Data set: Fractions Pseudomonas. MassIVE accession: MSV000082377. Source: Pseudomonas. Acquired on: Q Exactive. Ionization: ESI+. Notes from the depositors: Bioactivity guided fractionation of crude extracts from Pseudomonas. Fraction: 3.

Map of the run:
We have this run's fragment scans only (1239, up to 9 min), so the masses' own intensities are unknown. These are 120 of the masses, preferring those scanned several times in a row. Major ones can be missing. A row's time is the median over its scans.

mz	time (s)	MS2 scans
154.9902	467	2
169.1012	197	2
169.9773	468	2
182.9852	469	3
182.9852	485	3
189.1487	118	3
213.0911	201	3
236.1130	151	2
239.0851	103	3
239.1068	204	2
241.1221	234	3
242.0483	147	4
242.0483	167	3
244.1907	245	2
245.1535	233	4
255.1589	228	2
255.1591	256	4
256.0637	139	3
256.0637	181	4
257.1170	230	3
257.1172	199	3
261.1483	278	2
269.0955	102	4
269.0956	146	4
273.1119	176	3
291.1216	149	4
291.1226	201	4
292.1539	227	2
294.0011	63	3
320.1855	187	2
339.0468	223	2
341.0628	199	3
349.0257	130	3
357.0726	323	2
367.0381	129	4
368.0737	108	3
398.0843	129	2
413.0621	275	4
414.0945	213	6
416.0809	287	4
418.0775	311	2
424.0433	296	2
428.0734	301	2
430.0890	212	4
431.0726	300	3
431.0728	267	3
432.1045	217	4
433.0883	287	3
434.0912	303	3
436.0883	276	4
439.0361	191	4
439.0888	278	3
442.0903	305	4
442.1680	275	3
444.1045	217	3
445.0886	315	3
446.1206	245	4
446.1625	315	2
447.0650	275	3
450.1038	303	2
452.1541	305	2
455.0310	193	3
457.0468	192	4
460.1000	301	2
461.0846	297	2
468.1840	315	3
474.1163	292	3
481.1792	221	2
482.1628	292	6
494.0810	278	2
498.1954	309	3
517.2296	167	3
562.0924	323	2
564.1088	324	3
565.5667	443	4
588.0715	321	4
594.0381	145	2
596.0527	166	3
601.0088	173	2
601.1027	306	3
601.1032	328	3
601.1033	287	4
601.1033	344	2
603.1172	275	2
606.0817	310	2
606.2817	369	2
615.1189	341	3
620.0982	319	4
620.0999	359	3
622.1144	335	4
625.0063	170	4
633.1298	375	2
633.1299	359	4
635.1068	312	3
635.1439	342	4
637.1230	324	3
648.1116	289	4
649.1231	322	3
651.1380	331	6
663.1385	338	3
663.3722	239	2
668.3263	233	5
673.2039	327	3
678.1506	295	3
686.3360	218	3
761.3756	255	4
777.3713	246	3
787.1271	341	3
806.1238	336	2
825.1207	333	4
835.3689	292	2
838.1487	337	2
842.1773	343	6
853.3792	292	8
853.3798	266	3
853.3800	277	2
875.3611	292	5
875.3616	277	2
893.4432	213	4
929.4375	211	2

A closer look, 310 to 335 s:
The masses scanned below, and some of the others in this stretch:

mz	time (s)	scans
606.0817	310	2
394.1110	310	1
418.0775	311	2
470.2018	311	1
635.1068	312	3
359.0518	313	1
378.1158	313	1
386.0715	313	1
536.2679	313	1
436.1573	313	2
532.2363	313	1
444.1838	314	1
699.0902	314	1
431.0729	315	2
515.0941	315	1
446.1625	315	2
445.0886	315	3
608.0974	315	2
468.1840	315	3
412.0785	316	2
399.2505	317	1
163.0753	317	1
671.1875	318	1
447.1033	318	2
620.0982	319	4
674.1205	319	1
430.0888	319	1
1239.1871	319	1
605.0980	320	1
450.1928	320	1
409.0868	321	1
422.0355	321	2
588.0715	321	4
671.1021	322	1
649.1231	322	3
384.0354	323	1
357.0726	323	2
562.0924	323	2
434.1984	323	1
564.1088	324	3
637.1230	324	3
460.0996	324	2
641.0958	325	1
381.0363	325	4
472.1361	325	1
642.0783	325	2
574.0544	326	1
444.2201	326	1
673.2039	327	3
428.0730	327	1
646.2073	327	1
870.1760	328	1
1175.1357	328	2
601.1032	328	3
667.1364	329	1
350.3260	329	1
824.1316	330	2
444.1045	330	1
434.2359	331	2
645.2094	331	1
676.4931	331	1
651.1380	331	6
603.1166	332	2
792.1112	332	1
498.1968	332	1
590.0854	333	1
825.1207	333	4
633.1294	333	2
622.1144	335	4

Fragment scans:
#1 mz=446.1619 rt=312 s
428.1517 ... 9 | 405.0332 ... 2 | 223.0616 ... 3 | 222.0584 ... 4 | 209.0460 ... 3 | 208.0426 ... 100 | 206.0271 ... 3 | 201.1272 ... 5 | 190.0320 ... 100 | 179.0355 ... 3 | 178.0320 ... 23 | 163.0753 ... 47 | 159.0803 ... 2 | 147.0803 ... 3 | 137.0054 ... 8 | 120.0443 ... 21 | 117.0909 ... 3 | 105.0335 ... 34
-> Tentative formulas, best first: C23H28NO6S+ 0.42; C17H29NNaO11+ 0.25. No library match.

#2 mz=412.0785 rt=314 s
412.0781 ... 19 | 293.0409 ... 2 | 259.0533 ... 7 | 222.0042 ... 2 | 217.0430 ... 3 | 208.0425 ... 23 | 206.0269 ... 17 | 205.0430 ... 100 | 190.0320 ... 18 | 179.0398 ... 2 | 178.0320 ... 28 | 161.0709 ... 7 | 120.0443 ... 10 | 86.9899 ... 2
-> Tentative formulas, best first: C20H18N3O3S2+ 0.57. If right, neutral C20H17N3O3S2, [M+H]+. Assuming C20H18N3O3S2+: assigned ions: 259.0533 C13H11N2O2S+, 208.0425 C10H10NO2S+, 206.0269 C10H8NO2S+, 205.0430 C10H9N2OS+, 190.0320 C10H8NOS+, 178.0320 C9H8NOS+, 161.0709 C9H9N2O+, 120.0443 C7H6NO+. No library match.

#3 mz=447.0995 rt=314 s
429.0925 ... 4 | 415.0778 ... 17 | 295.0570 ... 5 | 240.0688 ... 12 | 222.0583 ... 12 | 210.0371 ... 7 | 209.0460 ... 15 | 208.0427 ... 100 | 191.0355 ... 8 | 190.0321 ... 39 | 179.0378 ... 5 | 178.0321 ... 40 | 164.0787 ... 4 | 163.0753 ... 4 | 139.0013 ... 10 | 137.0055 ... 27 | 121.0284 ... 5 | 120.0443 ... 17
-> Tentative formulas, best first: C16H23N4O7S2+ 0.11. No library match.

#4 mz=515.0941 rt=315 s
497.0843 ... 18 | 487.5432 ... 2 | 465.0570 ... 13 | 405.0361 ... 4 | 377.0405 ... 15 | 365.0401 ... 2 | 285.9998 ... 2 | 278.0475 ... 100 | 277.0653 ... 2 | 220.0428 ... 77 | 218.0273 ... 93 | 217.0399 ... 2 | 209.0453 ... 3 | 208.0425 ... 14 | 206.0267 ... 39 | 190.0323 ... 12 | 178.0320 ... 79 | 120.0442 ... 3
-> Mass differences fit H2O to 497.0843. Tentative formulas, best first: C24H23N2O7S2+ 0.18. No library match.

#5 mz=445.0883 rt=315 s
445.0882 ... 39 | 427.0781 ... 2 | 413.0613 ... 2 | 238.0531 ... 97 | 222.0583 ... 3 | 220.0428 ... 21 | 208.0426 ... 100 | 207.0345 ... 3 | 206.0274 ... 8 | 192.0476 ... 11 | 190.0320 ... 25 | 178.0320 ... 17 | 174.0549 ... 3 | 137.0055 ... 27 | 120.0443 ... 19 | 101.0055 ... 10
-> Best ion formula, uncertain: C21H21N2O5S2+. This scan alone may not settle the call. Estimated probability 0.82.
Peaks: 101.0055 C4H5OS+; 120.0443 C7H6NO+; 137.0055 C7H5OS+; 178.0320 C9H8NOS+; 190.0320 C10H8NOS+; 192.0476 C10H10NOS+; 206.0274 C10H8NO2S+; 208.0426 C10H10NO2S+; 220.0428 C11H10NO2S+; 238.0531 C11H12NO3S+; 445.0882 C21H21N2O5S2+ precursor

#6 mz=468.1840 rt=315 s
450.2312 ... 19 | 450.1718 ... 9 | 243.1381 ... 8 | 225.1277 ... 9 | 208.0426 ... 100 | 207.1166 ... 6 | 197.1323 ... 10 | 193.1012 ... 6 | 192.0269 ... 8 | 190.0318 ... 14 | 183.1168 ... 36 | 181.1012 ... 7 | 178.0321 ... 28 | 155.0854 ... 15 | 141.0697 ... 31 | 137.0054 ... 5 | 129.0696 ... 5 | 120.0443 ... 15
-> Likely formula C26H29NO5S ([M+H]+, ion C26H30NO5S+). Estimated probability 0.84.
Peaks: 120.0443 C7H6NO+; 129.0696 C10H9+; 137.0054 C7H5OS+; 141.0697 C11H9+; 155.0854 C12H11+; 178.0321 C9H8NOS+; 181.1012 C14H13+; 183.1168 C14H15+; 190.0318 C10H8NOS+; 193.1012 C15H13+; 197.1323 C15H17+; 207.1166 C16H15+; 208.0426 C10H10NO2S+; 225.1277 C16H17O+; 243.1381 C16H19O2+; 450.1718 C26H28NO4S+ loss of H2O

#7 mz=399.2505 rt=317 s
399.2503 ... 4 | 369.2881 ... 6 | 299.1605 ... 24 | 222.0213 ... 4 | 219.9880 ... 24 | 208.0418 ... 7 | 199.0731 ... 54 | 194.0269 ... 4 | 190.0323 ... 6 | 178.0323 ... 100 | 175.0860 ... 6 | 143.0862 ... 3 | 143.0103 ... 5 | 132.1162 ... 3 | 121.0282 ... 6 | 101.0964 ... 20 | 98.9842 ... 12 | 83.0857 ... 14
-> The ion is C18H40O7P+.

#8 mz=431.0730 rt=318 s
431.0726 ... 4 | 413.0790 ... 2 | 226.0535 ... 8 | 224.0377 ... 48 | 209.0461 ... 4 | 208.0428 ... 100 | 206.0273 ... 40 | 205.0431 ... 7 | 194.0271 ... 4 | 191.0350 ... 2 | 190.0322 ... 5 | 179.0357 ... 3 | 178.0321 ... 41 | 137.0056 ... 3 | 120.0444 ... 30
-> Likely formula C20H18N2O5S2 ([M+H]+, ion C20H19N2O5S2+). This scan alone may not settle the call. Estimated probability 0.83.
Peaks: 120.0444 C7H6NO+; 178.0321 C9H8NOS+; 190.0322 C10H8NOS+; 205.0431 C10H9N2OS+; 206.0273 C10H8NO2S+; 208.0428 C10H10NO2S+; 224.0377 C10H10NO3S+; 226.0535 C10H12NO3S+; 431.0726 C20H19N2O5S2+ precursor

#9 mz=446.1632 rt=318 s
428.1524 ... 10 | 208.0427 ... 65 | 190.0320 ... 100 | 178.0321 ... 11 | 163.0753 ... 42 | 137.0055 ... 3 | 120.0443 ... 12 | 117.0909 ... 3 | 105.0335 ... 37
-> Tentative formulas, best first: C17H29NNaO11+ 0.64; C23H28NO6S+ 0.30. If right, neutral C17H29NO11, [M+Na]+. Assuming C17H29NNaO11+: fragments: 428.1524 C17H27NNaO10+, 208.0427 C4H11NNaO7+, 190.0320 C4H9NNaO6+, 178.0321 C3H9NNaO6+, 163.0753 C10H11O2+, 120.0443 C7H6NO+, 105.0335 C7H5O+. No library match.

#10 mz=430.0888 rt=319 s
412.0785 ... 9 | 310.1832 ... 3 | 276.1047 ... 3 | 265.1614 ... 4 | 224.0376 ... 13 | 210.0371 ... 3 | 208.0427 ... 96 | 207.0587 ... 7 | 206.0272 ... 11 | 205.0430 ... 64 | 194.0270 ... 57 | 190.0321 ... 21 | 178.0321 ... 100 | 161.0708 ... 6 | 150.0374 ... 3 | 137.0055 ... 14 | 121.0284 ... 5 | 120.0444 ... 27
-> Tentative formulas, best first: C20H20N3O4S2+ 0.35. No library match.

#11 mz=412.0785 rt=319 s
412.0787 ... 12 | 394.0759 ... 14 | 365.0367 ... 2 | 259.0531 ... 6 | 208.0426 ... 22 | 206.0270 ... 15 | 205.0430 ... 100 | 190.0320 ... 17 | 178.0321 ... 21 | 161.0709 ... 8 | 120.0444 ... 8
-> Tentative formulas, best first: C20H18N3O3S2+ 0.37. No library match.

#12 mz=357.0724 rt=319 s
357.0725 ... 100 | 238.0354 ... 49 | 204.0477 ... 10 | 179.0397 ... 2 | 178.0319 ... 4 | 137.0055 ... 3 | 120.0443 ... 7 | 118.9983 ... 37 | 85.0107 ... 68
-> Likely formula C18H16N2O2S2 ([M+H]+, ion C18H17N2O2S2+). Estimated probability 0.89.
Structure candidates for C18H16N2O2S2 [M+H]+, most likely first: Oc1ccccc1C1=NC(C2CSC(c3ccccc3O)=N2)CS1 (in silico): 0.13; other: 0.87
Peaks: 85.0107 C4H5S+; 118.9983 C4H7S2+; 120.0443 C7H6NO+; 137.0055 C7H5OS+; 178.0319 C9H8NOS+; 204.0477 C11H10NOS+; 238.0354 C11H12NOS2+; 357.0725 C18H17N2O2S2+ precursor

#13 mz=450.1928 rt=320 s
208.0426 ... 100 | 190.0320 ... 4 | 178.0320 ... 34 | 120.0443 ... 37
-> Tentative formulas, best first: C23H32NO6S+ 0.21. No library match.

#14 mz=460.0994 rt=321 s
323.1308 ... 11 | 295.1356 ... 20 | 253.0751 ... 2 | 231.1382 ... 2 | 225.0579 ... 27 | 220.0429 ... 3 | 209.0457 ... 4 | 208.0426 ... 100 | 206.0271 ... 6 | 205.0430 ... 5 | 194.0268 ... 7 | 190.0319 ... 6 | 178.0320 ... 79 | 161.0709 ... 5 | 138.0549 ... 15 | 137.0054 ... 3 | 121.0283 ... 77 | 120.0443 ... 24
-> Tentative formulas, best first: C21H22N3O5S2+ 0.36. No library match.

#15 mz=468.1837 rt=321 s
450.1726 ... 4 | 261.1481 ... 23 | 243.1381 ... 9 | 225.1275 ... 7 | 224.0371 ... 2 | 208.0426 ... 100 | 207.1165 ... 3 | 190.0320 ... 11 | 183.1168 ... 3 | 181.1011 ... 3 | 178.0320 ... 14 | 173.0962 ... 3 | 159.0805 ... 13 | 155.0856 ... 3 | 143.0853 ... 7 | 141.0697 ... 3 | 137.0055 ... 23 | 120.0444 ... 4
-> Best ion formula, uncertain: C26H30NO5S+. Estimated probability 0.72.
Peaks: 120.0444 C7H6NO+; 137.0055 C7H5OS+; 143.0853 C11H11+; 159.0805 C11H11O+; 178.0320 C9H8NOS+; 190.0320 C10H8NOS+; 208.0426 C10H10NO2S+; 225.1275 C16H17O+; 243.1381 C16H19O2+; 261.1481 C16H21O3+; 450.1726 C26H28NO4S+ loss of H2O

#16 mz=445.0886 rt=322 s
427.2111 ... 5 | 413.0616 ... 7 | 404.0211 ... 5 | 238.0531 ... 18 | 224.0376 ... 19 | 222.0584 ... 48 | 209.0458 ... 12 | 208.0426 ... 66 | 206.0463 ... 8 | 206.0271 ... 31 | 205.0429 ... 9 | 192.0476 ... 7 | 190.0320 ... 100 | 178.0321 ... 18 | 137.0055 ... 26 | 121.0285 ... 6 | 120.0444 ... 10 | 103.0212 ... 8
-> Best ion formula, uncertain: C21H21N2O5S2+. This scan alone may not settle the call. Estimated probability 0.52.
Peaks: 103.0212 C4H7OS+; 120.0444 C7H6NO+; 121.0285 C7H5O2+; 137.0055 C7H5OS+; 178.0321 C9H8NOS+; 190.0320 C10H8NOS+; 192.0476 C10H10NOS+; 205.0429 C10H9N2OS+; 206.0271 C10H8NO2S+; 208.0426 C10H10NO2S+; 222.0584 C11H12NO2S+; 224.0376 C10H10NO3S+; 238.0531 C11H12NO3S+; 413.0616 C20H17N2O4S2+ loss of CH4O

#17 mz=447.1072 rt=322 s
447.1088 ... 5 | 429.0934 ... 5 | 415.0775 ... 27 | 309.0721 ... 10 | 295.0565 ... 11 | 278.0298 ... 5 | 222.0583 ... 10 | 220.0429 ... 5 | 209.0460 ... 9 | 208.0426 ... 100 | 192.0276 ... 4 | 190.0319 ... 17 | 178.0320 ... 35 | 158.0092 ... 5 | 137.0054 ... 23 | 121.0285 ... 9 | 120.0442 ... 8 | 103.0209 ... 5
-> Likely formula C21H22N2O5S2 ([M+H]+, ion C21H23N2O5S2+). Estimated probability 0.96.
Peaks: 103.0209 C4H7OS+; 120.0442 C7H6NO+; 121.0285 C7H5O2+; 137.0054 C7H5OS+; 178.0320 C9H8NOS+; 190.0319 C10H8NOS+; 208.0426 C10H10NO2S+; 220.0429 C11H10NO2S+; 222.0583 C11H12NO2S+; 278.0298 C13H12NO2S2+; 295.0565 C13H15N2O2S2+; 309.0721 C14H17N2O2S2+; 415.0775 C20H19N2O4S2+ loss of CH4O; 429.0934 C21H21N2O4S2+ loss of H2O; 447.1088 C21H23N2O5S2+ precursor

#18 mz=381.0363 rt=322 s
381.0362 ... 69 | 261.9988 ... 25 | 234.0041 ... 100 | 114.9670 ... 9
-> Best ion formula, uncertain: C19H13N2O3S2+. Estimated probability 0.67.
Peaks: 114.9670 C4H3S2+; 234.0041 C11H8NOS2+; 261.9988 C12H8NO2S2+; 381.0362 C19H13N2O3S2+ precursor

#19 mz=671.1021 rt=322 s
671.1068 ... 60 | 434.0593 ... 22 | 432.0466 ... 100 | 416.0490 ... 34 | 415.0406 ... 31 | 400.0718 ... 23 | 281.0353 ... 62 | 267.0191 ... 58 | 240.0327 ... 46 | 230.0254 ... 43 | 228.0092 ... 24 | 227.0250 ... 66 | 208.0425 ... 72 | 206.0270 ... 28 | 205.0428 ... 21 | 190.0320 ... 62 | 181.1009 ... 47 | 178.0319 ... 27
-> No confident formula. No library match.

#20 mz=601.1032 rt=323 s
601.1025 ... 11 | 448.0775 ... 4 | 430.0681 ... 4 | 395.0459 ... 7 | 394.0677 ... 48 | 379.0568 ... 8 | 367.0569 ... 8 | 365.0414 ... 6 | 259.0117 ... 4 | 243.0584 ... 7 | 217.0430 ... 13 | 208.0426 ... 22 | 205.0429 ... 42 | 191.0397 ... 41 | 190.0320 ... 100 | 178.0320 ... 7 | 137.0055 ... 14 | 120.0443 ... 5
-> Best ion formula, uncertain: C30H25N4O4S3+. Estimated probability 0.71.
Peaks: 120.0443 C7H6NO+; 137.0055 C7H5OS+; 178.0320 C9H8NOS+; 190.0320 C10H8NOS+; 191.0397 C10H9NOS+•; 205.0429 C10H9N2OS+; 208.0426 C10H10NO2S+; 601.1025 C30H25N4O4S3+ precursor

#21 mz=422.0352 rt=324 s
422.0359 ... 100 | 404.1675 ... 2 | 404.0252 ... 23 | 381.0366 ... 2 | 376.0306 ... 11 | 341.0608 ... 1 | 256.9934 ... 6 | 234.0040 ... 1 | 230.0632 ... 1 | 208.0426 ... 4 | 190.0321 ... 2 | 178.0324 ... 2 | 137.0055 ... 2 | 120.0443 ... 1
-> Best ion formula, uncertain: C21H13ClN3O3S+. Estimated probability 0.56.
Peaks: 137.0055 C7H5OS+; 178.0324 C9H8NOS+; 190.0321 C10H8NOS+; 256.9934 C13H6ClN2S+; 376.0306 C20H11ClN3OS+ loss of CH2O2; 404.0252 C21H11ClN3O2S+ loss of H2O; 422.0359 C21H13ClN3O3S+ precursor

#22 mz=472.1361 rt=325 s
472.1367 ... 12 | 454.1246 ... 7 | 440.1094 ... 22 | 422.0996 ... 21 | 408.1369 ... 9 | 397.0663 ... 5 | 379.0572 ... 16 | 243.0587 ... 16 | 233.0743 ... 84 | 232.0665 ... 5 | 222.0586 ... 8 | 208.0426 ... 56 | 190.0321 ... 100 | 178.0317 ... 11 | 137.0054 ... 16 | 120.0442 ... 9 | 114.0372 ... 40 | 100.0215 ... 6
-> Best ion formula, uncertain: C23H26N3O4S2+. Estimated probability 0.64.
Peaks: 100.0215 C4H6NS+; 114.0372 C5H8NS+; 120.0442 C7H6NO+; 137.0054 C7H5OS+; 178.0317 C9H8NOS+; 190.0321 C10H8NOS+; 208.0426 C10H10NO2S+; 222.0586 C11H12NO2S+; 233.0743 C12H13N2OS+; 243.0587 C13H11N2OS+; 379.0572 C20H15N2O2S2+; 397.0663 C20H17N2O3S2+ loss of C3H9NO; 408.1369 C22H22N3O3S+ loss of CH4OS; 422.0996 C22H20N3O2S2+; 440.1094 C22H22N3O3S2+ loss of CH4O; 454.1246 C23H24N3O3S2+ loss of H2O; 472.1367 C23H26N3O4S2+ precursor

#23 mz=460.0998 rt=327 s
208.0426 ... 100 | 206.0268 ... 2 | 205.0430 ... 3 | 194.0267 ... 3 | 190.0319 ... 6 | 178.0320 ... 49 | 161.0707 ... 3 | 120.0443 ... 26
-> Tentative formulas, best first: C21H22N3O5S2+ 0.46. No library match.

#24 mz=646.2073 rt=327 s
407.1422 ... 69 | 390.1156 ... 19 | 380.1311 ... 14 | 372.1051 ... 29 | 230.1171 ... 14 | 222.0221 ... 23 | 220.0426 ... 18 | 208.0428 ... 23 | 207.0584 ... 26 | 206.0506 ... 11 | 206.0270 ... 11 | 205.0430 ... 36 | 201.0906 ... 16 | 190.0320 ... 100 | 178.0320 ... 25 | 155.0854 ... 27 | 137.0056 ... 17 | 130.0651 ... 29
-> Fragments with one fitting formula: 155.0854 C12H11+, 130.0651 C9H8N+. No confident formula. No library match.

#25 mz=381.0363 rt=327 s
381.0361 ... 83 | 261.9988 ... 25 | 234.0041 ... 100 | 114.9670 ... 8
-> Best ion formula, uncertain: C19H13N2O3S2+. Estimated probability 0.67.
Peaks: 114.9670 C4H3S2+; 234.0041 C11H8NOS2+; 261.9988 C12H8NO2S2+; 381.0361 C19H13N2O3S2+ precursor

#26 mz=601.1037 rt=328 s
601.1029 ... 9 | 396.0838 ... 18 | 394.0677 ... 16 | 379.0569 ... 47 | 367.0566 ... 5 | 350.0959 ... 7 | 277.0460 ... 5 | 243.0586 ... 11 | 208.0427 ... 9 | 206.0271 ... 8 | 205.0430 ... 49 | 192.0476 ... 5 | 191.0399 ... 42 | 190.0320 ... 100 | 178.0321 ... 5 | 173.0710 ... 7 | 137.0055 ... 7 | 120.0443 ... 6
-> Best ion formula, uncertain: C30H25N4O4S3+. Estimated probability 0.71.
Peaks: 120.0443 C7H6NO+; 137.0055 C7H5OS+; 173.0710 C10H9N2O+; 178.0321 C9H8NOS+; 190.0320 C10H8NOS+; 191.0399 C10H9NOS+•; 192.0476 C10H10NOS+; 205.0430 C10H9N2OS+; 206.0271 C10H8NO2S+; 208.0427 C10H10NO2S+; 277.0460 C13H13N2OS2+; 350.0959 C19H16N3O2S+; 601.1029 C30H25N4O4S3+ precursor

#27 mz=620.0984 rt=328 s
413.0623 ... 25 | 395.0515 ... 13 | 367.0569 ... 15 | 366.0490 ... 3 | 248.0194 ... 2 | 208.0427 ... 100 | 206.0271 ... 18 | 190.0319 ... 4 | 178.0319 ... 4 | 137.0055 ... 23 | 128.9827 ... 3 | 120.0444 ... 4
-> Best ion formula, uncertain: C30H26N3O6S3+. Estimated probability 0.55.
Peaks: 137.0055 C7H5OS+; 190.0319 C10H8NOS+; 206.0271 C10H8NO2S+; 208.0427 C10H10NO2S+

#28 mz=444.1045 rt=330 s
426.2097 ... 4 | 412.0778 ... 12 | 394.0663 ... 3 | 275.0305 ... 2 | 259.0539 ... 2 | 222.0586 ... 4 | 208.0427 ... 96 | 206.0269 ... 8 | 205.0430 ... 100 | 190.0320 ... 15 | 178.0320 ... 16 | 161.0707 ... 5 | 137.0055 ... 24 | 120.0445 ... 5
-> Likely formula C21H21N3O4S2 ([M+H]+, ion C21H22N3O4S2+). Estimated probability 0.97.
Peaks: 120.0445 C7H6NO+; 137.0055 C7H5OS+; 161.0707 C9H9N2O+; 178.0320 C9H8NOS+; 190.0320 C10H8NOS+; 205.0430 C10H9N2OS+; 206.0269 C10H8NO2S+; 208.0427 C10H10NO2S+; 412.0778 C20H18N3O3S2+ loss of CH4O

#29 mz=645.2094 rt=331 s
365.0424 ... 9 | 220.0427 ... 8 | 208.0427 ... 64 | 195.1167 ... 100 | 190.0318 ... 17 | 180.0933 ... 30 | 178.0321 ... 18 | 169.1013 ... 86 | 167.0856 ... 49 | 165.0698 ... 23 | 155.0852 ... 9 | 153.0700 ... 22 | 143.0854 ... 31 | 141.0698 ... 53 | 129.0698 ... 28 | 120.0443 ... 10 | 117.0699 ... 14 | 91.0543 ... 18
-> Fragments with one fitting formula: 169.1013 C13H13+, 155.0852 C12H11+, 143.0854 C11H11+, 141.0698 C11H9+, 129.0698 C10H9+, 117.0699 C9H9+, 91.0543 C7H7+. No confident formula. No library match.

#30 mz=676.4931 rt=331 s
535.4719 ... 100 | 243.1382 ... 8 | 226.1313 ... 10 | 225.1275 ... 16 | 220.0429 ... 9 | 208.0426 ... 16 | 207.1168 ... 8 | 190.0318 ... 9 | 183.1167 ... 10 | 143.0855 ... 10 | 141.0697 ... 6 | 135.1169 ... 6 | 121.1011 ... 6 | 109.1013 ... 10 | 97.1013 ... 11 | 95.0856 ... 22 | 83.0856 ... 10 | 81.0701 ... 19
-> [M+H]+ of PE 31:1, C36H70NO8P (rule-based lipid annotation).
Peaks: 81.0701 C6H9+; 83.0856 C6H11+; 95.0856 C7H11+; 97.1013 C7H13+; 109.1013 C8H13+; 121.1011 C9H13+; 135.1169 C10H15+; 141.0697 C11H9+; 143.0855 C11H11+; 183.1167 C14H15+; 207.1168 C16H15+; 225.1275 C16H17O+; 243.1382 C16H19O2+; 535.4719 C34H63O4+

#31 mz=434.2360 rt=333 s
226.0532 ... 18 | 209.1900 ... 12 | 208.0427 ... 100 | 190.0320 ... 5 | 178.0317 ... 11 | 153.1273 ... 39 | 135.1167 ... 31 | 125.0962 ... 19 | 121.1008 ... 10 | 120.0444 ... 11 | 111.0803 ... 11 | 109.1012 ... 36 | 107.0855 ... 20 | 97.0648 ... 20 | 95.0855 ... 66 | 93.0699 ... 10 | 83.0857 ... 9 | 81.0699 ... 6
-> Likely formula C24H35NO4S ([M+H]+, ion C24H36NO4S+). Estimated probability 0.85.
Peaks: 81.0699 C6H9+; 83.0857 C6H11+; 93.0699 C7H9+; 95.0855 C7H11+; 97.0648 C6H9O+; 107.0855 C8H11+; 109.1012 C8H13+; 111.0803 C7H11O+; 120.0444 C7H6NO+; 121.1008 C9H13+; 125.0962 C8H13O+; 135.1167 C10H15+; 153.1273 C10H17O+; 178.0317 C9H8NOS+; 190.0320 C10H8NOS+; 208.0427 C10H10NO2S+; 209.1900 C14H25O+; 226.0532 C10H12NO3S+

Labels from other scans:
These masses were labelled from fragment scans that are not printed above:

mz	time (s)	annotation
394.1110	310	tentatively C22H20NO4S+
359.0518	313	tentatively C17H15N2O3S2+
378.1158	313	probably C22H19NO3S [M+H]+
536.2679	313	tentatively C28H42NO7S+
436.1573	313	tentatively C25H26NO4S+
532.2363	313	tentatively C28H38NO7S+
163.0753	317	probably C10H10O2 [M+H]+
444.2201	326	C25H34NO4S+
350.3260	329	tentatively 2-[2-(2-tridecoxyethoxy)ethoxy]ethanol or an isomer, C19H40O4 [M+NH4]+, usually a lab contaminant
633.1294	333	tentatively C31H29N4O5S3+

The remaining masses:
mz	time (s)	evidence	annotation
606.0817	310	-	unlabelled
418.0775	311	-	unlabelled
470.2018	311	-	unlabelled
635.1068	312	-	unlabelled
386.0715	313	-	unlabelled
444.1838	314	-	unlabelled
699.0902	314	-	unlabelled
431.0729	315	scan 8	probably C20H18N2O5S2 [M+H]+
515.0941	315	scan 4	unlabelled
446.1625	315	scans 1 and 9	unlabelled
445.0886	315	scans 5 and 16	tentatively C21H21N2O5S2+
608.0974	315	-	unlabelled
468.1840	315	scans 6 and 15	probably C26H29NO5S [M+H]+
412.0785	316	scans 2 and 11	unlabelled
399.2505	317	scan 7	probably C18H40O7P+
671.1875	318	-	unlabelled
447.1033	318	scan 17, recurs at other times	probably C21H22N2O5S2 [M+H]+ (perhaps background, or a peak's tail)
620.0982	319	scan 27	tentatively C30H26N3O6S3+
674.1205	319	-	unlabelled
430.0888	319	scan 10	unlabelled
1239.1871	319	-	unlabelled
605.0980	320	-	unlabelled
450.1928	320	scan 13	unlabelled
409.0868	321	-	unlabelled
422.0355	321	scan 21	tentatively C21H13ClN3O3S+
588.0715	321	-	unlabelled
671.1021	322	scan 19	unlabelled
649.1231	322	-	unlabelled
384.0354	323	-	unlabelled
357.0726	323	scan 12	probably C18H16N2O2S2 [M+H]+
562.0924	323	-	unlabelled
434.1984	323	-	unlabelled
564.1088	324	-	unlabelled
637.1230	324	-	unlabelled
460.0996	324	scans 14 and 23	unlabelled
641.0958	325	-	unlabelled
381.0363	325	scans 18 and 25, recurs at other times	tentatively C19H13N2O3S2+ (perhaps background, or a peak's tail)
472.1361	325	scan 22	tentatively C23H26N3O4S2+
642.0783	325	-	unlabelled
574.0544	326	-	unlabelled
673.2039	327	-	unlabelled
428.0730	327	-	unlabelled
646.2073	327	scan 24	unlabelled
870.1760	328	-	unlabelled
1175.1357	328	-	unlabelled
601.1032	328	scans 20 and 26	tentatively C30H25N4O4S3+
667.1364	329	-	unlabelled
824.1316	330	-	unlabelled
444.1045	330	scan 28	probably C21H21N3O4S2 [M+H]+
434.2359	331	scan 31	probably C24H35NO4S [M+H]+
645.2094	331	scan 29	unlabelled
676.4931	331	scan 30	PE 31:1, C36H70NO8P [M+H]+
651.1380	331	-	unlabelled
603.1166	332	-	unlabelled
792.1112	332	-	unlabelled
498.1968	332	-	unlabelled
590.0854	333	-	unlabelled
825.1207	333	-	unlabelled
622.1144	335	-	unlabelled